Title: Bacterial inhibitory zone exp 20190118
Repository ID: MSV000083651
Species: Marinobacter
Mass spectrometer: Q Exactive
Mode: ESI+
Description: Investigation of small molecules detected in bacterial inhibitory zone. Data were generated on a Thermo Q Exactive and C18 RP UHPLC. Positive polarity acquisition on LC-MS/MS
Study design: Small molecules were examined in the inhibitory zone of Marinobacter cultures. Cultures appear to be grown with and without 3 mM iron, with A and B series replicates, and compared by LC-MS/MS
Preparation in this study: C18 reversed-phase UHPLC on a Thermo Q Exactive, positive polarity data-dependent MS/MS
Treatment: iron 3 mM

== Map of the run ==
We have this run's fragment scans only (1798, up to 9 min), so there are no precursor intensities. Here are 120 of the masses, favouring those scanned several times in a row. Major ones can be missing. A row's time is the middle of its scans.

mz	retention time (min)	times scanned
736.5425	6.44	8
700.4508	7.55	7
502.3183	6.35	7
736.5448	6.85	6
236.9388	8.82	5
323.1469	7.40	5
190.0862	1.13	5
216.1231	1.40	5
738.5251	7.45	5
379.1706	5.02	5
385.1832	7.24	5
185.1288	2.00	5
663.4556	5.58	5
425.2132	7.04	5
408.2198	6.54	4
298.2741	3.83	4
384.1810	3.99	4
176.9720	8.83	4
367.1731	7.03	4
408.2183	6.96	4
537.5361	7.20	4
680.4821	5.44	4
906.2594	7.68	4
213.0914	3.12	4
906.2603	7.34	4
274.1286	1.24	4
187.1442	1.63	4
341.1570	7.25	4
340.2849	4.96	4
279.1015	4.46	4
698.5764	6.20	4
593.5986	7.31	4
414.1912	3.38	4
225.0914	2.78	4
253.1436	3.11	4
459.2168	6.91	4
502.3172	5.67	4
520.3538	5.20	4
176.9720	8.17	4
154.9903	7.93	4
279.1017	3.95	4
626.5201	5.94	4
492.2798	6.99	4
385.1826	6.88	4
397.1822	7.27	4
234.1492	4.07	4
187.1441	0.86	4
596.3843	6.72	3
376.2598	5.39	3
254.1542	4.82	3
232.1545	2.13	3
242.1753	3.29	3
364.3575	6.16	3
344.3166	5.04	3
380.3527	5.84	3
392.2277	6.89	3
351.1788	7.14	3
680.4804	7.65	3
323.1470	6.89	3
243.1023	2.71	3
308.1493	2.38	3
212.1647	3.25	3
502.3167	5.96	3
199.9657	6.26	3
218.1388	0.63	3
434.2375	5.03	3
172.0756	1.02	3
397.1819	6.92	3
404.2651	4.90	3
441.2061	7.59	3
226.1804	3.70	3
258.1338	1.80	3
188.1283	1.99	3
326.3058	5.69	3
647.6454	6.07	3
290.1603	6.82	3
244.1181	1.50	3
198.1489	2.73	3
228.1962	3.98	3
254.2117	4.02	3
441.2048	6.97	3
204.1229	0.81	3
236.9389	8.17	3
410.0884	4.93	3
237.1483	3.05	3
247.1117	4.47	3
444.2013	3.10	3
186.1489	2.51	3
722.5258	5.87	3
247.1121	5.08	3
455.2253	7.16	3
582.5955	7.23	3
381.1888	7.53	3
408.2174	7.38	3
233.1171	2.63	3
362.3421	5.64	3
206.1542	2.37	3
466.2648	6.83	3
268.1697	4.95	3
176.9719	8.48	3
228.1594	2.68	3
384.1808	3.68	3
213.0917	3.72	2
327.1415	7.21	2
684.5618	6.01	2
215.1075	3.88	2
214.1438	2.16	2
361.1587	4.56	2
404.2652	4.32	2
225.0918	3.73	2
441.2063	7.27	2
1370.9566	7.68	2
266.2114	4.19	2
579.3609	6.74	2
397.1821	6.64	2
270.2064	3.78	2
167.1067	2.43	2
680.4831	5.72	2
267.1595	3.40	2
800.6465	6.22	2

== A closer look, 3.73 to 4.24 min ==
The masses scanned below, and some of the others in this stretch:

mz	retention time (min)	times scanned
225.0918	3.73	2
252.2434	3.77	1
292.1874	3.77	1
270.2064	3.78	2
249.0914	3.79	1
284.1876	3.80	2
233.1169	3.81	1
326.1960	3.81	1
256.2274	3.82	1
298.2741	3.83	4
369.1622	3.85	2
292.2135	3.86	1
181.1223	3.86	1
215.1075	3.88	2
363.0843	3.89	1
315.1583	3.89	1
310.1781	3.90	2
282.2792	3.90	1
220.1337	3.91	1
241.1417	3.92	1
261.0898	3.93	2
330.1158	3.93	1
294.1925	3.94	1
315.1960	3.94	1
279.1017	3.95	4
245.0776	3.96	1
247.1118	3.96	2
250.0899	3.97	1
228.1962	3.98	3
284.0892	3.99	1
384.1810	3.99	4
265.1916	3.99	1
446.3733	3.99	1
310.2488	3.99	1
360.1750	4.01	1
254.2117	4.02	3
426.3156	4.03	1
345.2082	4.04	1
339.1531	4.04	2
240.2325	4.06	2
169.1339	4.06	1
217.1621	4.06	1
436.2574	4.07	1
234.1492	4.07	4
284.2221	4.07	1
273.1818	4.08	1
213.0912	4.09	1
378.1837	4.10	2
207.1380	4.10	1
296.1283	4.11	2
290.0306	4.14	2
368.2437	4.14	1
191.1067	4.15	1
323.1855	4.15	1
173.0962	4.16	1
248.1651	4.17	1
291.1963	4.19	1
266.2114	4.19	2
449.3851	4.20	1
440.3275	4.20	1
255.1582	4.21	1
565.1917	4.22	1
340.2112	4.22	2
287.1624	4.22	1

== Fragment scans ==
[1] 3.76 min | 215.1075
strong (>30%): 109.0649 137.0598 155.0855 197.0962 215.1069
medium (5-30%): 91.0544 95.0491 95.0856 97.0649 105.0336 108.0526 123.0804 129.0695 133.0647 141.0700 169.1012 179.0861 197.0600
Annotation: C14H15O2+; most likely C14H14O2 as [M+H]+. No structure assigned. (p = 0.82).
Peak formulas, by exact mass:
- 91.0544 = C7H7+
- 95.0491 = C6H7O+
- 95.0856 = C7H11+
- 97.0649 = C6H9O+
- 105.0336 = C7H5O+
- 109.0649 = C7H9O+
- 129.0695 = C10H9+ (loss of C4H6O2)
- 133.0647 = C9H9O+ (loss of C5H6O)
- 137.0598 = C8H9O2+ (loss of C6H6)
- 141.0700 = C11H9+ (loss of C3H6O2)
- 155.0855 = C12H11+ (loss of C2H4O2)
- 169.1012 = C13H13+ (loss of CH2O2)
- 179.0861 = C14H11+ (loss of 2 H2O)
- 197.0962 = C14H13O+ (loss of H2O)
- 215.1069 = C14H15O2+ precursor

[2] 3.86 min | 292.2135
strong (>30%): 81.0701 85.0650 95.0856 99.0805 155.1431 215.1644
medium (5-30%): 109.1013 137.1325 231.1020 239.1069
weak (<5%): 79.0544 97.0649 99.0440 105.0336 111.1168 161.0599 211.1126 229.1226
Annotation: C14H30NO5+; most likely C14H26O5 as [M+NH4]+. No structure assigned. (p = 0.90).
Peak formulas, by exact mass:
- 81.0701 = C6H9+
- 85.0650 = C5H9O+
- 95.0856 = C7H11+
- 97.0649 = C6H9O+
- 99.0805 = C6H11O+
- 109.1013 = C8H13+
- 137.1325 = C10H17+
- 155.1431 = C10H19O+
- 215.1644 = C12H23O3+ (loss of C2H7NO2)

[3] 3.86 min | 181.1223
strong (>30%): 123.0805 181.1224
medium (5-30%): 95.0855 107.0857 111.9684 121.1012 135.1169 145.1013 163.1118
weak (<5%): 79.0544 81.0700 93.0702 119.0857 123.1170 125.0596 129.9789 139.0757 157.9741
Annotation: The ion is C11H17O2+. (p = 1.00).
Peak formulas, by exact mass:
- 93.0702 = C7H9+ (loss of C4H8O2)
- 95.0855 = C7H11+ (loss of C4H6O2)
- 107.0857 = C8H11+ (loss of C3H6O2)
- 121.1012 = C9H13+ (loss of C2H4O2)
- 135.1169 = C10H15+ (loss of CH2O2)
- 139.0757 = C8H11O2+ (loss of C3H6)
- 145.1013 = C11H13+ (loss of 2 H2O)
- 163.1118 = C11H15O+ (loss of H2O)
- 181.1224 = C11H17O2+ precursor

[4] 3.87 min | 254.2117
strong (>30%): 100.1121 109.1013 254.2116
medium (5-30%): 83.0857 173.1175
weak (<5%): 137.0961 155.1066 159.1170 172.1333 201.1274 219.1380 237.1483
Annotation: The ion is C15H28NO2+. (p = 0.99).
Peak formulas, by exact mass:
- 83.0857 = C6H11+
- 100.1121 = C6H14N+
- 109.1013 = C8H13+
- 254.2116 = C15H28NO2+ precursor

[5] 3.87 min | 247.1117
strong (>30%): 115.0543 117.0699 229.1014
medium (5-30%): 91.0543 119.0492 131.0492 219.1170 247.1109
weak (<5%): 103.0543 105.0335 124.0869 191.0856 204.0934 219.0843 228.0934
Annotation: The ion is C18H15O+. (p = 1.00).
Peak formulas, by exact mass:
- 91.0543 = C7H7+
- 115.0543 = C9H7+
- 117.0699 = C9H9+
- 119.0492 = C8H7O+
- 131.0492 = C9H7O+
- 219.1170 = C17H15+ (loss of CO)
- 229.1014 = C18H13+ (loss of H2O)
- 247.1109 = C18H15O+ precursor

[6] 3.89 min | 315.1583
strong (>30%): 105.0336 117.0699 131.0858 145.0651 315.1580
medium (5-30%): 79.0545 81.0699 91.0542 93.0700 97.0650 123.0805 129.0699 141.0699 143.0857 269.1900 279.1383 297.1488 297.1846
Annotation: The ion is C19H23O4+. (p = 0.97).
Peak formulas, by exact mass:
- 79.0545 = C6H7+
- 81.0699 = C6H9+
- 91.0542 = C7H7+
- 93.0700 = C7H9+
- 97.0650 = C6H9O+
- 105.0336 = C7H5O+
- 117.0699 = C9H9+
- 129.0699 = C10H9+
- 131.0858 = C10H11+
- 141.0699 = C11H9+
- 143.0857 = C11H11+
- 145.0651 = C10H9O+
- 279.1383 = C19H19O2+ (loss of 2 H2O)
- 297.1488 = C19H21O3+ (loss of H2O)
- 315.1580 = C19H23O4+ precursor

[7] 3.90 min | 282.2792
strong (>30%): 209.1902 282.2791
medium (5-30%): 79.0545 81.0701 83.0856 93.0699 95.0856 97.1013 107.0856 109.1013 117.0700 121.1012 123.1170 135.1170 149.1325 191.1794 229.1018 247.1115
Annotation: The ion is C18H36NO+. (p = 0.98).
Peak formulas, by exact mass:
- 79.0545 = C6H7+
- 81.0701 = C6H9+
- 83.0856 = C6H11+
- 93.0699 = C7H9+
- 95.0856 = C7H11+
- 97.1013 = C7H13+
- 107.0856 = C8H11+
- 109.1013 = C8H13+
- 121.1012 = C9H13+
- 123.1170 = C9H15+
- 135.1170 = C10H15+
- 149.1325 = C11H17+
- 209.1902 = C14H25O+ (loss of C4H11N)
- 282.2791 = C18H36NO+ precursor

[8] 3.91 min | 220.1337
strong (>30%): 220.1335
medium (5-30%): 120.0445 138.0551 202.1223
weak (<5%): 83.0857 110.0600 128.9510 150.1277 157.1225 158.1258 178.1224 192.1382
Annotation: C13H18NO2+; most likely C13H17NO2 as [M+H]+. No structure assigned. (p = 0.95).
Peak formulas, by exact mass:
- 83.0857 = C6H11+
- 120.0445 = C7H6NO+
- 138.0551 = C7H8NO2+ (loss of C6H10)
- 150.1277 = C10H16N+ (loss of C3H2O2)
- 178.1224 = C11H16NO+ (loss of C2H2O)
- 202.1223 = C13H16NO+ (loss of H2O)
- 220.1335 = C13H18NO2+ precursor

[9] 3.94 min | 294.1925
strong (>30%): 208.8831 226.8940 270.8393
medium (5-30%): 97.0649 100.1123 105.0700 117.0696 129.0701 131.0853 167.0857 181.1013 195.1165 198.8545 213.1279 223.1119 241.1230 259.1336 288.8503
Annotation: By mass alone: 131.0853 C10H11+, 129.0701 C10H9+, 117.0696 C9H9+, 105.0700 C8H9+, 100.1123 C6H14N+.

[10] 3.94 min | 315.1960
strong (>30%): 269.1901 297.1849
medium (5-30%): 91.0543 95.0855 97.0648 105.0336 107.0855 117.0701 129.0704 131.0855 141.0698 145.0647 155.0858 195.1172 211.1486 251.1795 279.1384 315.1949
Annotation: The ion is C20H27O3+. (p = 0.99).
Peak formulas, by exact mass:
- 91.0543 = C7H7+
- 95.0855 = C7H11+
- 97.0648 = C6H9O+
- 105.0336 = C7H5O+
- 107.0855 = C8H11+
- 117.0701 = C9H9+
- 129.0704 = C10H9+
- 131.0855 = C10H11+
- 141.0698 = C11H9+
- 145.0647 = C10H9O+
- 155.0858 = C12H11+
- 195.1172 = C15H15+
- 211.1486 = C16H19+
- 251.1795 = C19H23+ (loss of CH2O2 + H2O)
- 269.1901 = C19H25O+ (loss of CH2O2)
- 297.1849 = C20H25O2+ (loss of H2O)
- 315.1949 = C20H27O3+ precursor

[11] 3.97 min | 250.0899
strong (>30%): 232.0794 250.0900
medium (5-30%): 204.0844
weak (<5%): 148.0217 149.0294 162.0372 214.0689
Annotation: C13H16NO2S+; most likely C13H15NO2S as [M+H]+. No structure assigned. (p = 0.99). Likely class: Benzothiazoles.
Structure candidates for C13H15NO2S [M+H]+, most likely first:
- 6-(1,3-benzothiazol-2-yl)hexanoic acid, O=C(O)CCCCCc1nc2ccccc2s1 (in silico) (0.19)
- something else (0.81)
Peak formulas, by exact mass:
- 204.0844 = C12H14NS+ (loss of CH2O2)
- 232.0794 = C13H14NOS+ (loss of H2O)
- 250.0900 = C13H16NO2S+ precursor

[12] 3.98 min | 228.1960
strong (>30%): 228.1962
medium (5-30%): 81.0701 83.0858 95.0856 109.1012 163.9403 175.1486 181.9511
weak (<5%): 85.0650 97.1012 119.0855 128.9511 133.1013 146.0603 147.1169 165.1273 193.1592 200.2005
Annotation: The ion is C13H26NO2+. (p = 0.99).
Peak formulas, by exact mass:
- 81.0701 = C6H9+
- 83.0858 = C6H11+
- 85.0650 = C5H9O+
- 95.0856 = C7H11+
- 97.1012 = C7H13+
- 109.1012 = C8H13+
- 119.0855 = C9H11+
- 133.1013 = C10H13+
- 147.1169 = C11H15+
- 165.1273 = C11H17O+
- 175.1486 = C13H19+ (loss of 2 H2O + NH3)
- 193.1592 = C13H21O+ (loss of H2O + NH3)
- 200.2005 = C12H26NO+ (loss of CO)
- 228.1962 = C13H26NO2+ precursor

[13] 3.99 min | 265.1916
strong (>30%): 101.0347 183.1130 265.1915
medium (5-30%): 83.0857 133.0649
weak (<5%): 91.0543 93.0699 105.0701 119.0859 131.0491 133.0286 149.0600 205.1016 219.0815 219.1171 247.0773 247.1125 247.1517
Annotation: The ion is C15H25N2O2+. (p = 0.97).
Peak formulas, by exact mass:
- 83.0857 = C6H11+
- 101.0347 = C3H5N2O2+
- 133.0649 = C9H9O+
- 149.0600 = C9H9O2+
- 183.1130 = C9H15N2O2+ (loss of C6H10)
- 265.1915 = C15H25N2O2+ precursor

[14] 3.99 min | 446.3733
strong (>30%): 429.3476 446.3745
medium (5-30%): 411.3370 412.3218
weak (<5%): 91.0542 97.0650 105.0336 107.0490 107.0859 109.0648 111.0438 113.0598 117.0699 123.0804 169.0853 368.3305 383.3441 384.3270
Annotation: The ion is C27H48N3O2+. (p = 0.99).
Peak formulas, by exact mass:
- 97.0650 = C6H9O+
- 368.3305 = C26H42N+ (loss of CH6N2O2)
- 411.3370 = C27H43N2O+ (loss of H2O + NH3)
- 429.3476 = C27H45N2O2+ (loss of NH3)
- 446.3745 = C27H48N3O2+ precursor

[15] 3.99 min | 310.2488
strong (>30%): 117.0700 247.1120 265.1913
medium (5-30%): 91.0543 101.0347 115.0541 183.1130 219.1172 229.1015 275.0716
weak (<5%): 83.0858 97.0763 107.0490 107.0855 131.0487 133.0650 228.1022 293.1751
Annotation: Losses from the precursor: C2H7N to 265.1913. By mass alone: 117.0700 C9H9+, 101.0347 C3H5N2O2+, 91.0543 C7H7+.

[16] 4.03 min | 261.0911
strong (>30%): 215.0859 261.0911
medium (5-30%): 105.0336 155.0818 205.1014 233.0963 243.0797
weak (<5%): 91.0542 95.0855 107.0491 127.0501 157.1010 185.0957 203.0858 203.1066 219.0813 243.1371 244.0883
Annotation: Ion formula probably C18H13O2+. (p = 0.63).
Peak formulas, by exact mass:
- 91.0542 = C7H7+
- 105.0336 = C7H5O+
- 107.0491 = C7H7O+
- 203.0858 = C16H11+ (loss of C2H2O2)
- 205.1014 = C16H13+ (loss of C2O2)
- 215.0859 = C17H11+ (loss of CH2O2)
- 219.0813 = C16H11O+ (loss of C2H2O)
- 233.0963 = C17H13O+ (loss of CO)
- 243.0797 = C18H11O+ (loss of H2O)
- 244.0883 = C18H12O+•
- 261.0911 = C18H13O2+ precursor

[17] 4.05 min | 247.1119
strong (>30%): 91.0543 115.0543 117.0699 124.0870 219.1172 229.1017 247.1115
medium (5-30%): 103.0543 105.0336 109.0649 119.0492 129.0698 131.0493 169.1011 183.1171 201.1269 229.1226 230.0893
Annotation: The ion is C18H15O+. (p = 1.00).
Peak formulas, by exact mass:
- 91.0543 = C7H7+
- 103.0543 = C8H7+
- 105.0336 = C7H5O+
- 109.0649 = C7H9O+
- 115.0543 = C9H7+
- 117.0699 = C9H9+
- 119.0492 = C8H7O+
- 129.0698 = C10H9+
- 131.0493 = C9H7O+
- 219.1172 = C17H15+ (loss of CO)
- 229.1017 = C18H13+ (loss of H2O)
- 247.1115 = C18H15O+ precursor

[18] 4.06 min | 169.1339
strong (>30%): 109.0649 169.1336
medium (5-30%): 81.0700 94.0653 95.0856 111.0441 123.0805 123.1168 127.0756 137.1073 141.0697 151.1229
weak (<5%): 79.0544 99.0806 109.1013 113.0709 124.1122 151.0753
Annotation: C9H17N2O+; most likely C9H16N2O as [M+H]+. No structure assigned. (p = 0.91).
Peak formulas, by exact mass:
- 79.0544 = C6H7+ (loss of C3H10N2O)
- 81.0700 = C6H9+ (loss of C3H8N2O)
- 94.0653 = C6H8N+ (loss of C3H9NO)
- 95.0856 = C7H11+ (loss of C2H6N2O)
- 99.0806 = C6H11O+ (loss of C3H6N2)
- 109.0649 = C7H9O+ (loss of C2H8N2)
- 109.1013 = C8H13+ (loss of CH4N2O)
- 113.0709 = C5H9N2O+ (loss of C4H8)
- 124.1122 = C8H14N+ (loss of CH3NO)
- 137.1073 = C8H13N2+ (loss of CH4O)
- 151.1229 = C9H15N2+ (loss of H2O)
- 169.1336 = C9H17N2O+ precursor

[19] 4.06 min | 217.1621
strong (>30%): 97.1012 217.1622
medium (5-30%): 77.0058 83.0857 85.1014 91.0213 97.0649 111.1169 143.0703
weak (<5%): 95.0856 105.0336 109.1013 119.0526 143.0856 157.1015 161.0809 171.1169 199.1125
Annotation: C12H25OS+; most likely C12H24OS as [M+H]+. No structure assigned. (p = 0.94).
Peak formulas, by exact mass:
- 77.0058 = C2H5OS+
- 83.0857 = C6H11+
- 85.1014 = C6H13+
- 91.0213 = C3H7OS+
- 95.0856 = C7H11+
- 97.0649 = C6H9O+
- 97.1012 = C7H13+
- 109.1013 = C8H13+
- 111.1169 = C8H15+
- 119.0526 = C5H11OS+ (loss of C7H14)
- 217.1622 = C12H25OS+ precursor

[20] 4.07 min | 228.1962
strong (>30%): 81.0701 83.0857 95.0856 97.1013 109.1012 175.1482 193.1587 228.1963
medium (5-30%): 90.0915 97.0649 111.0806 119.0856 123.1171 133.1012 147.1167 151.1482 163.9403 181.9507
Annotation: The ion is C13H26NO2+. (p = 1.00). Likely class: Fatty Acyls.
Peak formulas, by exact mass:
- 81.0701 = C6H9+
- 83.0857 = C6H11+
- 90.0915 = C4H12NO+
- 95.0856 = C7H11+
- 97.0649 = C6H9O+
- 97.1013 = C7H13+
- 109.1012 = C8H13+
- 111.0806 = C7H11O+
- 119.0856 = C9H11+
- 123.1171 = C9H15+
- 133.1012 = C10H13+
- 147.1167 = C11H15+
- 151.1482 = C11H19+ (loss of C2H7NO2)
- 175.1482 = C13H19+ (loss of 2 H2O + NH3)
- 193.1587 = C13H21O+ (loss of H2O + NH3)
- 228.1963 = C13H26NO2+ precursor

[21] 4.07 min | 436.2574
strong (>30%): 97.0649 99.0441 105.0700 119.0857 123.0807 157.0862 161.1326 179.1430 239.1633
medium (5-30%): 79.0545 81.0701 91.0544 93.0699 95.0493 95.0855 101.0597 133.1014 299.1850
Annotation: By mass alone: 161.1326 C12H17+, 157.0862 C8H13O3+, 133.1014 C10H13+, 119.0857 C9H11+, 105.0700 C8H9+, 97.0649 C6H9O+, 95.0855 C7H11+, 95.0493 C6H7O+, 93.0699 C7H9+, 91.0544 C7H7+, 81.0701 C6H9+, 79.0545 C6H7+.

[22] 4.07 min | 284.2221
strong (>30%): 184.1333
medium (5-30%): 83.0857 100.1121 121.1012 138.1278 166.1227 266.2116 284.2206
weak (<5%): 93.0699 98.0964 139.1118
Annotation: C16H30NO3+; most likely C16H29NO3 as [M+H]+. No structure assigned. (p = 0.97). Likely class: Fatty Acyls.
Structure candidates for C16H29NO3 [M+H]+, most likely first:
- O=C(O)CCCCCCCCC(=O)NC1CCCCC1 (in silico) (0.19)
- something else (0.81)
Peak formulas, by exact mass:
- 83.0857 = C6H11+
- 98.0964 = C6H12N+
- 100.1121 = C6H14N+
- 121.1012 = C9H13+
- 138.1278 = C9H16N+
- 166.1227 = C10H16NO+
- 184.1333 = C10H18NO2+
- 266.2116 = C16H28NO2+ (loss of H2O)
- 284.2206 = C16H30NO3+ precursor

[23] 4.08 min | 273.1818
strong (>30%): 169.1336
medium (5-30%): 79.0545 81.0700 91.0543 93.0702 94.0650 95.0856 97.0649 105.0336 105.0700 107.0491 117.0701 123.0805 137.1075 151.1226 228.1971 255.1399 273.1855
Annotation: Candidate ion formulas, none certain: C13H25N2O4+ 0.71. If right, neutral C13H24N2O4, [M+H]+. Assuming C13H25N2O4+: fragment formulas: 169.1336 C9H17N2O+, 151.1226 C9H15N2+, 137.1075 C8H13N2+, 117.0701 C9H9+, 107.0491 C7H7O+, 105.0700 C8H9+, 105.0336 C7H5O+, 97.0649 C6H9O+, 95.0856 C7H11+, 94.0650 C6H8N+, 93.0702 C7H9+, 91.0543 C7H7+, 81.0700 C6H9+, 79.0545 C6H7+.

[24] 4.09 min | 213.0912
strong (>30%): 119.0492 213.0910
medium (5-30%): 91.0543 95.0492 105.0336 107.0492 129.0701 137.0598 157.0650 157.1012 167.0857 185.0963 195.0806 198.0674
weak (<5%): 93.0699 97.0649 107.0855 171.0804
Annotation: The ion is C14H13O2+. (p = 1.00).
Peak formulas, by exact mass:
- 91.0543 = C7H7+
- 93.0699 = C7H9+
- 95.0492 = C6H7O+
- 97.0649 = C6H9O+
- 105.0336 = C7H5O+
- 107.0492 = C7H7O+
- 119.0492 = C8H7O+ (loss of C6H6O)
- 129.0701 = C10H9+ (loss of C4H4O2)
- 137.0598 = C8H9O2+ (loss of C6H4)
- 157.0650 = C11H9O+ (loss of C3H4O)
- 157.1012 = C12H13+ (loss of C2O2)
- 167.0857 = C13H11+ (loss of CH2O2)
- 171.0804 = C12H11O+ (loss of C2H2O)
- 185.0963 = C13H13O+ (loss of CO)
- 195.0806 = C14H11O+ (loss of H2O)
- 213.0910 = C14H13O2+ precursor

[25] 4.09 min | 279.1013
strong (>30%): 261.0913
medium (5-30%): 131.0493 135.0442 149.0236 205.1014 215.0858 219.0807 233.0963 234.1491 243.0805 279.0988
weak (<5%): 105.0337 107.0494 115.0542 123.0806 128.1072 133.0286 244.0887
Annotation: The ion is C18H15O3+. (p = 1.00).
Peak formulas, by exact mass:
- 107.0494 = C7H7O+
- 131.0493 = C9H7O+
- 135.0442 = C8H7O2+
- 149.0236 = C8H5O3+
- 205.1014 = C16H13+ (loss of C2H2O3)
- 215.0858 = C17H11+ (loss of CH2O2 + H2O)
- 219.0807 = C16H11O+ (loss of C2H4O2)
- 233.0963 = C17H13O+ (loss of CH2O2)
- 243.0805 = C18H11O+ (loss of 2 H2O)
- 261.0913 = C18H13O2+ (loss of H2O)
- 279.0988 = C18H15O3+ precursor

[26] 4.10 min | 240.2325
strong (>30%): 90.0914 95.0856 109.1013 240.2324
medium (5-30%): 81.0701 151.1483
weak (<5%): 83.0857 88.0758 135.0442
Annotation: The ion is C15H30NO+. (p = 1.00).
Peak formulas, by exact mass:
- 81.0701 = C6H9+
- 88.0758 = C4H10NO+
- 90.0914 = C4H12NO+
- 95.0856 = C7H11+
- 109.1013 = C8H13+
- 151.1483 = C11H19+ (loss of C4H11NO)
- 240.2324 = C15H30NO+ precursor

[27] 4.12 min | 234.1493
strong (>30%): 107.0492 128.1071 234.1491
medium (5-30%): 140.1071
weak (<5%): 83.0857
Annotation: The ion is C14H20NO2+. (p = 0.99).
Peak formulas, by exact mass:
- 107.0492 = C7H7O+
- 128.1071 = C7H14NO+
- 140.1071 = C8H14NO+ (loss of C6H6O)
- 234.1491 = C14H20NO2+ precursor

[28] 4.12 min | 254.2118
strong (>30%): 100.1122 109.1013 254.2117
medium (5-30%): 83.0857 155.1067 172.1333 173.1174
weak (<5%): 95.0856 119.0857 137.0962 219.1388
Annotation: The ion is C15H28NO2+. (p = 0.99).
Peak formulas, by exact mass:
- 83.0857 = C6H11+
- 100.1122 = C6H14N+
- 109.1013 = C8H13+
- 155.1067 = C9H15O2+ (loss of C6H13N)
- 172.1333 = C9H18NO2+ (loss of C6H10)
- 254.2117 = C15H28NO2+ precursor

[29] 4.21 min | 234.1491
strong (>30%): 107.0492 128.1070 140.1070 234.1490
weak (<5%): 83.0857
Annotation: The ion is C14H20NO2+. (p = 0.99).
Peak formulas, by exact mass:
- 83.0857 = C6H11+
- 107.0492 = C7H7O+
- 128.1070 = C7H14NO+
- 140.1070 = C8H14NO+ (loss of C6H6O)
- 234.1490 = C14H20NO2+ precursor

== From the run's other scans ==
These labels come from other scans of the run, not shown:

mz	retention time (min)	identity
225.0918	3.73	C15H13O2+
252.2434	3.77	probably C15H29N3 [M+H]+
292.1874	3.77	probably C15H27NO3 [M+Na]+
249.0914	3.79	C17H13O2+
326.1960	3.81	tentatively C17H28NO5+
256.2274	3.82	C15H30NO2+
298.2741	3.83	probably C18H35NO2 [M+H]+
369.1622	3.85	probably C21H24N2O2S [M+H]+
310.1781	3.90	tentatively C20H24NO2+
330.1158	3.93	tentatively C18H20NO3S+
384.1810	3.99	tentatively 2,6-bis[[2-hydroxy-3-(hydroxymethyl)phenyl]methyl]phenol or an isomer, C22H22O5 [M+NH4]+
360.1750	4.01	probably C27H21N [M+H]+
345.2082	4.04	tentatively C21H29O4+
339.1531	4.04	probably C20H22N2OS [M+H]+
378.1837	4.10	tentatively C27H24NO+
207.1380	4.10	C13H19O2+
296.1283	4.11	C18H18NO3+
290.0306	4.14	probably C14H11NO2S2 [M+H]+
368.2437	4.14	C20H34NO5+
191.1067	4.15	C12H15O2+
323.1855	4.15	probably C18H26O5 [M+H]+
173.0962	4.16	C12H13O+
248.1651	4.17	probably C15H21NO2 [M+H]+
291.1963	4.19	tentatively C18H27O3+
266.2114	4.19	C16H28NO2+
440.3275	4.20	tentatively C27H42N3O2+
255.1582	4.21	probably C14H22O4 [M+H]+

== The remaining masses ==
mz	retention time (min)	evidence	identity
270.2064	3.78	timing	probably [M+H]+ of the molecule that gives 292.1874 (C15H27NO3)
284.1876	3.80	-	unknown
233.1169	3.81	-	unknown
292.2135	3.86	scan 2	probably C14H26O5 [M+NH4]+
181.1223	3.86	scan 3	C11H17O2+
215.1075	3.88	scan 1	probably C14H14O2 [M+H]+
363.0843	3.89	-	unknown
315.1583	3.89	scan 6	C19H23O4+
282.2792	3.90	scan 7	C18H36NO+
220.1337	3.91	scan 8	probably C13H17NO2 [M+H]+
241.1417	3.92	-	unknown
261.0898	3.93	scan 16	tentatively C18H13O2+
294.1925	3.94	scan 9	unknown
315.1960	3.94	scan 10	C20H27O3+
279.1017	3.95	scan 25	C18H15O3+
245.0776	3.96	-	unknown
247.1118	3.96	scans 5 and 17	C18H15O+
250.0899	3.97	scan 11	probably C13H15NO2S [M+H]+
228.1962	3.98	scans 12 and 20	C13H26NO2+
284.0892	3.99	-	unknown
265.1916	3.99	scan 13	C15H25N2O2+
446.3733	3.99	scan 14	C27H48N3O2+
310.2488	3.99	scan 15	unknown
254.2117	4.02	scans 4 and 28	C15H28NO2+
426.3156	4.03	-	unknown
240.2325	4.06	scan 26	C15H30NO+
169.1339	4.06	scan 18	probably C9H16N2O [M+H]+
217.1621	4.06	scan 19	probably C12H24OS [M+H]+
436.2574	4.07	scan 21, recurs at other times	unknown (perhaps background, or a peak's tail)
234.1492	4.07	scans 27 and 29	C14H20NO2+
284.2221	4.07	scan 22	probably C16H29NO3 [M+H]+
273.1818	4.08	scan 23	unknown
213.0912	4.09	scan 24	C14H13O2+
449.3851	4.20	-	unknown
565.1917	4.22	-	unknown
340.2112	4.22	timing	probably [M+NH4]+ of the molecule that gives 323.1855 (C18H26O5)
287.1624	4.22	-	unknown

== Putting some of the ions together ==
- At 3.77 min, 2 masses probably come from one molecule, C15H27NO3: 292.1874 [M+Na]+ and 270.2064 [M+H]+.
- At 4.15 min, 2 masses probably come from one molecule, C18H26O5: 323.1855 [M+H]+ and 340.2112 [M+NH4]+.